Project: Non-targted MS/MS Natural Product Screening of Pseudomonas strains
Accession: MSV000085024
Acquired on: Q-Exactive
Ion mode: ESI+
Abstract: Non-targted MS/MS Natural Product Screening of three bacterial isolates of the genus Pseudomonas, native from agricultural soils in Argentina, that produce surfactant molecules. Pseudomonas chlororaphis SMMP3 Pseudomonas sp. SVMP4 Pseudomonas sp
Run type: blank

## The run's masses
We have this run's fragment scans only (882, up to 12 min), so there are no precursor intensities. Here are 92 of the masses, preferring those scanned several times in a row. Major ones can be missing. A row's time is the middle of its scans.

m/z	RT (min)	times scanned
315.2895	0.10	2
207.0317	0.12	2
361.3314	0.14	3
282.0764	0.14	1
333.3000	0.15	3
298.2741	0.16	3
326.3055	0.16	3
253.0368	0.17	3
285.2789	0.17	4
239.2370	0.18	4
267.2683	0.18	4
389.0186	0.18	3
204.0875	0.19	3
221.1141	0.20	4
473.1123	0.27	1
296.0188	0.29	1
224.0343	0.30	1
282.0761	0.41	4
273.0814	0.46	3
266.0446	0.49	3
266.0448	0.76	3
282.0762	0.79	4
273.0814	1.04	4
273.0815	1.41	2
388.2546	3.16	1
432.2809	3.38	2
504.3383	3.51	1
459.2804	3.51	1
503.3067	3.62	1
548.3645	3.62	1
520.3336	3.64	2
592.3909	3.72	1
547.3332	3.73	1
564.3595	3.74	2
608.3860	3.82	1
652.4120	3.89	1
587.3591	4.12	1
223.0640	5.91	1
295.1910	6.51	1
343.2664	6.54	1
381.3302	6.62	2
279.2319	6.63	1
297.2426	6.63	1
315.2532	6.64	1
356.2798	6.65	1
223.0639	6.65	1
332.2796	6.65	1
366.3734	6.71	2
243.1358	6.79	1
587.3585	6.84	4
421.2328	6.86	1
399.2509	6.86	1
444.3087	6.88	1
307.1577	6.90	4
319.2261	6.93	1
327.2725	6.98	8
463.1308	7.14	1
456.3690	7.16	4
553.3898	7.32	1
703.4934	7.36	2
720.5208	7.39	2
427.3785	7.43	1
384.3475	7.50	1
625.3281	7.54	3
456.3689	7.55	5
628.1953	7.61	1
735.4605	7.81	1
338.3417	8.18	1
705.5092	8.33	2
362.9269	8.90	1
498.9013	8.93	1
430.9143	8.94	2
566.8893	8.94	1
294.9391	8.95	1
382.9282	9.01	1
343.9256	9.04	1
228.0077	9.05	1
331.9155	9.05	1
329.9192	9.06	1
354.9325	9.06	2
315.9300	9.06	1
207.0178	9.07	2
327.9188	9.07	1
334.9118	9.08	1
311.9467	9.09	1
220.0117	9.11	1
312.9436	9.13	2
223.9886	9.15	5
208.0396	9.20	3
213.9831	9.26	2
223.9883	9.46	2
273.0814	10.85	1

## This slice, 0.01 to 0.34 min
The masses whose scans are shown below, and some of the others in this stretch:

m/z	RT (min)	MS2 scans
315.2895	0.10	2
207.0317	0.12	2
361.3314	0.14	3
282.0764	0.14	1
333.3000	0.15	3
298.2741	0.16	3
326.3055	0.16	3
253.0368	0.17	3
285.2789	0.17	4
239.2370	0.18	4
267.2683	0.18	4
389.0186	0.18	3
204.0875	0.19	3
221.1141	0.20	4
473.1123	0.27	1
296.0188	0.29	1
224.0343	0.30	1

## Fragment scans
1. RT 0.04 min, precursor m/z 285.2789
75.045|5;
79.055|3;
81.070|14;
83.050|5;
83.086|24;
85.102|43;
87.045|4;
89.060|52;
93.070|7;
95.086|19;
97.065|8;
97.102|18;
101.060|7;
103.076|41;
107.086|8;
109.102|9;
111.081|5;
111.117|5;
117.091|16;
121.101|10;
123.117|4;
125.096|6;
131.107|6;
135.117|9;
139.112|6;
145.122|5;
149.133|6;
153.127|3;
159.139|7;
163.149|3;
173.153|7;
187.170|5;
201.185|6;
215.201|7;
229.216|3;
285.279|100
Composition C18H37O2+; not identified further. (p = 1.00). Class: Fatty Acyls.
Peak assignments: 75.045 C3H7O2+ | 79.055 C6H7+ | 81.070 C6H9+ | 83.050 C5H7O+ | 83.086 C6H11+ | 85.102 C6H13+ | 87.045 C4H7O2+ | 93.070 C7H9+ | 95.086 C7H11+ | 97.065 C6H9O+ | 97.102 C7H13+ | 101.060 C5H9O2+ | 103.076 C5H11O2+ | 107.086 C8H11+ | 109.102 C8H13+ | 111.081 C7H11O+ | 111.117 C8H15+ | 117.091 C6H13O2+ | 121.101 C9H13+ | 123.117 C9H15+ | 125.096 C8H13O+ | 131.107 C7H15O2+ | 135.117 C10H15+ | 139.112 C9H15O+ | 145.122 C8H17O2+ | 149.133 C11H17+ | 153.127 C10H17O+ | 159.139 C9H19O2+ | 187.170 C11H23O2+ (loss of C7H14) | 201.185 C12H25O2+ (loss of C6H12) | 215.201 C13H27O2+ (loss of C5H10) | 229.216 C14H29O2+ (loss of C4H8) | 285.279 C18H37O2+ precursor

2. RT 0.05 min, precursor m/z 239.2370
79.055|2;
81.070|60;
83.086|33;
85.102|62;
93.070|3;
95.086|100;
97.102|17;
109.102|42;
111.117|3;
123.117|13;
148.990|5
Composition C16H31O+; not identified further. (p = 1.00). Class: Fatty Acyls.
Peak assignments: 81.070 C6H9+ | 83.086 C6H11+ | 85.102 C6H13+ | 95.086 C7H11+ | 97.102 C7H13+ | 109.102 C8H13+ | 123.117 C9H15+

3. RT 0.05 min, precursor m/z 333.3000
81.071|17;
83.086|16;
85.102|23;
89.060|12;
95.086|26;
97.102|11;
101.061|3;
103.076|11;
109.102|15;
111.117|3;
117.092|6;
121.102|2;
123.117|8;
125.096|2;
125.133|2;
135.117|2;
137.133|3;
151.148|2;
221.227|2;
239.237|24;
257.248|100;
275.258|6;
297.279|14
Best ion formula, uncertain: C19H41O4+. Another ion of the same compound would help confirm this. (p = 0.74).
Peak assignments: 81.071 C6H9+ | 83.086 C6H11+ | 85.102 C6H13+ | 95.086 C7H11+ | 97.102 C7H13+ | 103.076 C5H11O2+ | 109.102 C8H13+ | 117.092 C6H13O2+ | 123.117 C9H15+ | 239.237 C16H31O+ | 257.248 C16H33O2+ (loss of C3H8O2) | 275.258 C16H35O3+ (loss of C3H6O) | 297.279 C19H37O2+ (loss of 2 H2O)

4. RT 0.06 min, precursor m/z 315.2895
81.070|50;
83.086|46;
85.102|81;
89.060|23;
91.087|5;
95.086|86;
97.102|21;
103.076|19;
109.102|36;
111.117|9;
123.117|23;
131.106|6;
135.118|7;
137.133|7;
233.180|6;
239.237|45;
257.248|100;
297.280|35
C19H39O3+; most likely C19H38O3 as [M+H]+. No structure assigned. (p = 0.98).
Peak assignments: 81.070 C6H9+ | 83.086 C6H11+ | 85.102 C6H13+ | 95.086 C7H11+ | 97.102 C7H13+ | 103.076 C5H11O2+ | 109.102 C8H13+ | 111.117 C8H15+ | 123.117 C9H15+ | 131.106 C7H15O2+ | 135.118 C10H15+ | 137.133 C10H17+ | 239.237 C16H31O+ (loss of C3H8O2) | 257.248 C16H33O2+ (loss of C3H6O) | 297.280 C19H37O2+ (loss of H2O)

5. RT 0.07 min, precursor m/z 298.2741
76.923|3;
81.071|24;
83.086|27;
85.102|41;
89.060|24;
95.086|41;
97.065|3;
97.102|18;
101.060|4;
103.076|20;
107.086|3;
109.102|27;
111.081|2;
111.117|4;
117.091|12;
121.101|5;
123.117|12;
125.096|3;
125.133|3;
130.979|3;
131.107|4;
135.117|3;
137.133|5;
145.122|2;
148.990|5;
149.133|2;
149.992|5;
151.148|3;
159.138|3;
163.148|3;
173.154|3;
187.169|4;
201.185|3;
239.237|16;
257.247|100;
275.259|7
Composition C18H36NO2+; not identified further. (p = 0.97).
Peak assignments: 81.071 C6H9+ | 83.086 C6H11+ | 85.102 C6H13+ | 95.086 C7H11+ | 97.102 C7H13+ | 103.076 C5H11O2+ | 109.102 C8H13+ | 117.091 C6H13O2+ | 121.101 C9H13+ | 123.117 C9H15+ | 131.107 C7H15O2+ | 137.133 C10H17+ | 239.237 C16H31O+ (loss of C2H5NO) | 257.247 C16H33O2+ (loss of C2H3N)

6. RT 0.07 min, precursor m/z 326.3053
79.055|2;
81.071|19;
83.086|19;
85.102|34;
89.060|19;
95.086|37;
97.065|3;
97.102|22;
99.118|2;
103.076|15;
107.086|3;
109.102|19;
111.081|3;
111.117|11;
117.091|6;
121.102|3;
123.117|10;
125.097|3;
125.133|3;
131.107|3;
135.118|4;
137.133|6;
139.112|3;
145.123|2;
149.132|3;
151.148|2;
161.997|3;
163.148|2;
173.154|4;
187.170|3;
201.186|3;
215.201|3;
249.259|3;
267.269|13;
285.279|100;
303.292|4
Composition C20H40NO2+; not identified further. (p = 0.96).
Peak assignments: 81.071 C6H9+ | 83.086 C6H11+ | 85.102 C6H13+ | 95.086 C7H11+ | 97.102 C7H13+ | 103.076 C5H11O2+ | 109.102 C8H13+ | 111.117 C8H15+ | 117.091 C6H13O2+ | 123.117 C9H15+ | 135.118 C10H15+ | 137.133 C10H17+ | 267.269 C18H35O+ (loss of C2H5NO) | 285.279 C18H37O2+ (loss of C2H3N)

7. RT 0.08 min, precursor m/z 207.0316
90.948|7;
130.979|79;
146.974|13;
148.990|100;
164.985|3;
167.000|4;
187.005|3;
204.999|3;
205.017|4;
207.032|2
Reads as iron adduct ion (FeC6H15O4+). (p = 0.92)

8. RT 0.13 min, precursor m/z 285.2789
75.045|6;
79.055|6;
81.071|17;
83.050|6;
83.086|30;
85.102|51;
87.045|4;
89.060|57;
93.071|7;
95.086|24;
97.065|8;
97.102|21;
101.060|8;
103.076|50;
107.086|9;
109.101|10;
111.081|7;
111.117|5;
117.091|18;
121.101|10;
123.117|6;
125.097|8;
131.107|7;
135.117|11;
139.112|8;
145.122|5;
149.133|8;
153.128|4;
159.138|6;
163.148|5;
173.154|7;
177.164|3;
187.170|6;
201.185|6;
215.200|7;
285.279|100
Composition C18H37O2+; not identified further. (p = 1.00). Class: Fatty Acyls.
Peak assignments: 75.045 C3H7O2+ | 79.055 C6H7+ | 81.071 C6H9+ | 83.050 C5H7O+ | 83.086 C6H11+ | 85.102 C6H13+ | 87.045 C4H7O2+ | 93.071 C7H9+ | 95.086 C7H11+ | 97.065 C6H9O+ | 97.102 C7H13+ | 101.060 C5H9O2+ | 103.076 C5H11O2+ | 107.086 C8H11+ | 109.101 C8H13+ | 111.081 C7H11O+ | 111.117 C8H15+ | 117.091 C6H13O2+ | 121.101 C9H13+ | 123.117 C9H15+ | 125.097 C8H13O+ | 131.107 C7H15O2+ | 135.117 C10H15+ | 139.112 C9H15O+ | 145.122 C8H17O2+ | 149.133 C11H17+ | 153.128 C10H17O+ | 159.138 C9H19O2+ | 173.154 C10H21O2+ | 187.170 C11H23O2+ (loss of C7H14) | 201.185 C12H25O2+ (loss of C6H12) | 215.200 C13H27O2+ (loss of C5H10) | 285.279 C18H37O2+ precursor

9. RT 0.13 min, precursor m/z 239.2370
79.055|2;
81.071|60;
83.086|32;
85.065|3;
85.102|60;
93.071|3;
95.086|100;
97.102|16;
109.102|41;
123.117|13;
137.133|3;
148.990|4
Composition C16H31O+; not identified further. (p = 1.00). Class: Fatty Acyls.
Peak assignments: 81.071 C6H9+ | 83.086 C6H11+ | 85.102 C6H13+ | 95.086 C7H11+ | 97.102 C7H13+ | 109.102 C8H13+ | 123.117 C9H15+

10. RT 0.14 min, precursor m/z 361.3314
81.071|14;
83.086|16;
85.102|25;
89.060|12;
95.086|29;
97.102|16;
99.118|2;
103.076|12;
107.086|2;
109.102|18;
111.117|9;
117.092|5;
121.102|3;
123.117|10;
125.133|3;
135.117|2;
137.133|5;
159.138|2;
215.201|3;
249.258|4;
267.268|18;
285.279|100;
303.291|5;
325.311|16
Best ion formula, uncertain: C21H45O4+. (p = 0.53).
Peak assignments: 81.071 C6H9+ | 83.086 C6H11+ | 85.102 C6H13+ | 95.086 C7H11+ | 97.102 C7H13+ | 103.076 C5H11O2+ | 109.102 C8H13+ | 111.117 C8H15+ | 117.092 C6H13O2+ | 123.117 C9H15+ | 137.133 C10H17+ | 267.268 C18H35O+ | 285.279 C18H37O2+ (loss of C3H8O2) | 303.291 C18H39O3+ (loss of C3H6O) | 325.311 C21H41O2+ (loss of 2 H2O)

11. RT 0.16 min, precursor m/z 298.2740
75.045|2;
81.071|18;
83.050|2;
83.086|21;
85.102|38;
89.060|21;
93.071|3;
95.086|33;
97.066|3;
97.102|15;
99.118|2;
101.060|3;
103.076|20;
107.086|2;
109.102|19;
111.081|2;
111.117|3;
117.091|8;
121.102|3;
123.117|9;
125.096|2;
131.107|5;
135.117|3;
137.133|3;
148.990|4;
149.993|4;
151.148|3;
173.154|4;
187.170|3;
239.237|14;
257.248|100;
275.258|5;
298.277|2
Composition C18H36NO2+; not identified further. This scan alone may not settle the call. (p = 0.92).
Peak assignments: 81.071 C6H9+ | 83.086 C6H11+ | 85.102 C6H13+ | 95.086 C7H11+ | 97.102 C7H13+ | 103.076 C5H11O2+ | 109.102 C8H13+ | 117.091 C6H13O2+ | 123.117 C9H15+ | 131.107 C7H15O2+ | 239.237 C16H31O+ (loss of C2H5NO) | 257.248 C16H33O2+ (loss of C2H3N) | 298.277 C18H36NO2+ precursor

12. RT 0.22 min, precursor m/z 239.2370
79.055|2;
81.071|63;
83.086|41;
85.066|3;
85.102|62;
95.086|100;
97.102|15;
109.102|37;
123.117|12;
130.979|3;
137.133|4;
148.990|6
Composition C16H31O+; not identified further. (p = 1.00). Class: Fatty Acyls.
Peak assignments: 81.071 C6H9+ | 83.086 C6H11+ | 85.102 C6H13+ | 95.086 C7H11+ | 97.102 C7H13+ | 109.102 C8H13+ | 123.117 C9H15+ | 137.133 C10H17+

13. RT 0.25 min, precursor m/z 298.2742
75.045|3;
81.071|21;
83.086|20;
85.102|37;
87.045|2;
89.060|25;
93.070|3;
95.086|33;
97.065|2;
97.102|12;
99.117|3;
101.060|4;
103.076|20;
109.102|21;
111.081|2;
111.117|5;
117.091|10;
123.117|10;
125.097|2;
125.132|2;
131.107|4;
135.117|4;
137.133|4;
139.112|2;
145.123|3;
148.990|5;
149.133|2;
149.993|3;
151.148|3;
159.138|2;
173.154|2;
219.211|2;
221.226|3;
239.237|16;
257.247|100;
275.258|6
Composition C18H36NO2+; not identified further. (p = 0.97).
Peak assignments: 81.071 C6H9+ | 83.086 C6H11+ | 85.102 C6H13+ | 95.086 C7H11+ | 97.102 C7H13+ | 103.076 C5H11O2+ | 109.102 C8H13+ | 111.117 C8H15+ | 117.091 C6H13O2+ | 123.117 C9H15+ | 239.237 C16H31O+ (loss of C2H5NO) | 257.247 C16H33O2+ (loss of C2H3N)

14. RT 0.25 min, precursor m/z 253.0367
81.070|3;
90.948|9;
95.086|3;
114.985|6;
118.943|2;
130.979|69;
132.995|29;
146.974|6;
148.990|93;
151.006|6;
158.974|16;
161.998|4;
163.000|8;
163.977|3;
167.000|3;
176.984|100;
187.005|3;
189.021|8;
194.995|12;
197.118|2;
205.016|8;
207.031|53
Reads as iron adduct ion (FeC7H17O6+). (p = 0.79)

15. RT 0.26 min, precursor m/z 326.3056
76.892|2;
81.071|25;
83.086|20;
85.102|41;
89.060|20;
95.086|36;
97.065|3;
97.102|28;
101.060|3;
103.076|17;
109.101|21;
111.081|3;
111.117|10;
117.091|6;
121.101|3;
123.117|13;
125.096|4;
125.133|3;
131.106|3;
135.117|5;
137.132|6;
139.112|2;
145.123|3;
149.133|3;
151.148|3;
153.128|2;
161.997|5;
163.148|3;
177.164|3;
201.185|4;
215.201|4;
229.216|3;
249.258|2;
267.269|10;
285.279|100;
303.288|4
Composition C20H40NO2+; not identified further. (p = 0.96).
Peak assignments: 81.071 C6H9+ | 83.086 C6H11+ | 85.102 C6H13+ | 95.086 C7H11+ | 97.102 C7H13+ | 103.076 C5H11O2+ | 109.101 C8H13+ | 111.117 C8H15+ | 117.091 C6H13O2+ | 123.117 C9H15+ | 135.117 C10H15+ | 137.132 C10H17+ | 267.269 C18H35O+ (loss of C2H5NO) | 285.279 C18H37O2+ (loss of C2H3N)

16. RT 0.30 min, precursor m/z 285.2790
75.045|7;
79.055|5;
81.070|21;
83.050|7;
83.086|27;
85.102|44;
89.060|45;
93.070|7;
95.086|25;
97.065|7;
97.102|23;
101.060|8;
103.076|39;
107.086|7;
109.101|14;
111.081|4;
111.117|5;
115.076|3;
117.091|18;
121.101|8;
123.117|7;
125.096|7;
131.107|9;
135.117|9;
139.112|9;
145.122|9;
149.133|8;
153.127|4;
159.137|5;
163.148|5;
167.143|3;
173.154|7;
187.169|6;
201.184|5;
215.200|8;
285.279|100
Composition C18H37O2+; not identified further. (p = 1.00). Class: Fatty Acyls.
Peak assignments: 75.045 C3H7O2+ | 79.055 C6H7+ | 81.070 C6H9+ | 83.050 C5H7O+ | 83.086 C6H11+ | 85.102 C6H13+ | 93.070 C7H9+ | 95.086 C7H11+ | 97.065 C6H9O+ | 97.102 C7H13+ | 101.060 C5H9O2+ | 103.076 C5H11O2+ | 107.086 C8H11+ | 109.101 C8H13+ | 111.081 C7H11O+ | 111.117 C8H15+ | 115.076 C6H11O2+ | 117.091 C6H13O2+ | 121.101 C9H13+ | 123.117 C9H15+ | 125.096 C8H13O+ | 131.107 C7H15O2+ | 135.117 C10H15+ | 139.112 C9H15O+ | 145.122 C8H17O2+ | 149.133 C11H17+ | 153.127 C10H17O+ | 173.154 C10H21O2+ | 187.169 C11H23O2+ (loss of C7H14) | 201.184 C12H25O2+ (loss of C6H12) | 215.200 C13H27O2+ (loss of C5H10) | 285.279 C18H37O2+ precursor

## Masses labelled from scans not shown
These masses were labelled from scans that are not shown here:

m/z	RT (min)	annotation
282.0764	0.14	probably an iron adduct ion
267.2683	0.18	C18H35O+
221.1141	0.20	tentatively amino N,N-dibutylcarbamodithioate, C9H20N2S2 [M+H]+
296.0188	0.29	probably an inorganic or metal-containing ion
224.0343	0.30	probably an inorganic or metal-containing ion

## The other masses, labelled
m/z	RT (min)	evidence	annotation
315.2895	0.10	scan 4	probably C19H38O3 [M+H]+
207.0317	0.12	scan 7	probably an iron adduct ion
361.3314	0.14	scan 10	tentatively C21H45O4+
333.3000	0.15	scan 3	tentatively C19H41O4+
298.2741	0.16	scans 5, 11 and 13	C18H36NO2+
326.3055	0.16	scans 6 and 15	C20H40NO2+
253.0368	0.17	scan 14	probably an iron adduct ion
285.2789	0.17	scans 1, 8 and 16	C18H37O2+
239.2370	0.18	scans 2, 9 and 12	C16H31O+
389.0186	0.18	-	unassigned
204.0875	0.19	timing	probably [M+H-NH3]+ of the molecule that gives 221.1141 (tentatively amino N,N-dibutylcarbamodithioate)
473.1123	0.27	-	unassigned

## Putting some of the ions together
- At 0.20 min, 2 masses probably come from one molecule, tentatively amino N,N-dibutylcarbamodithioate (C9H20N2S2): 221.1141 [M+H]+ and 204.0875 [M+H-NH3]+.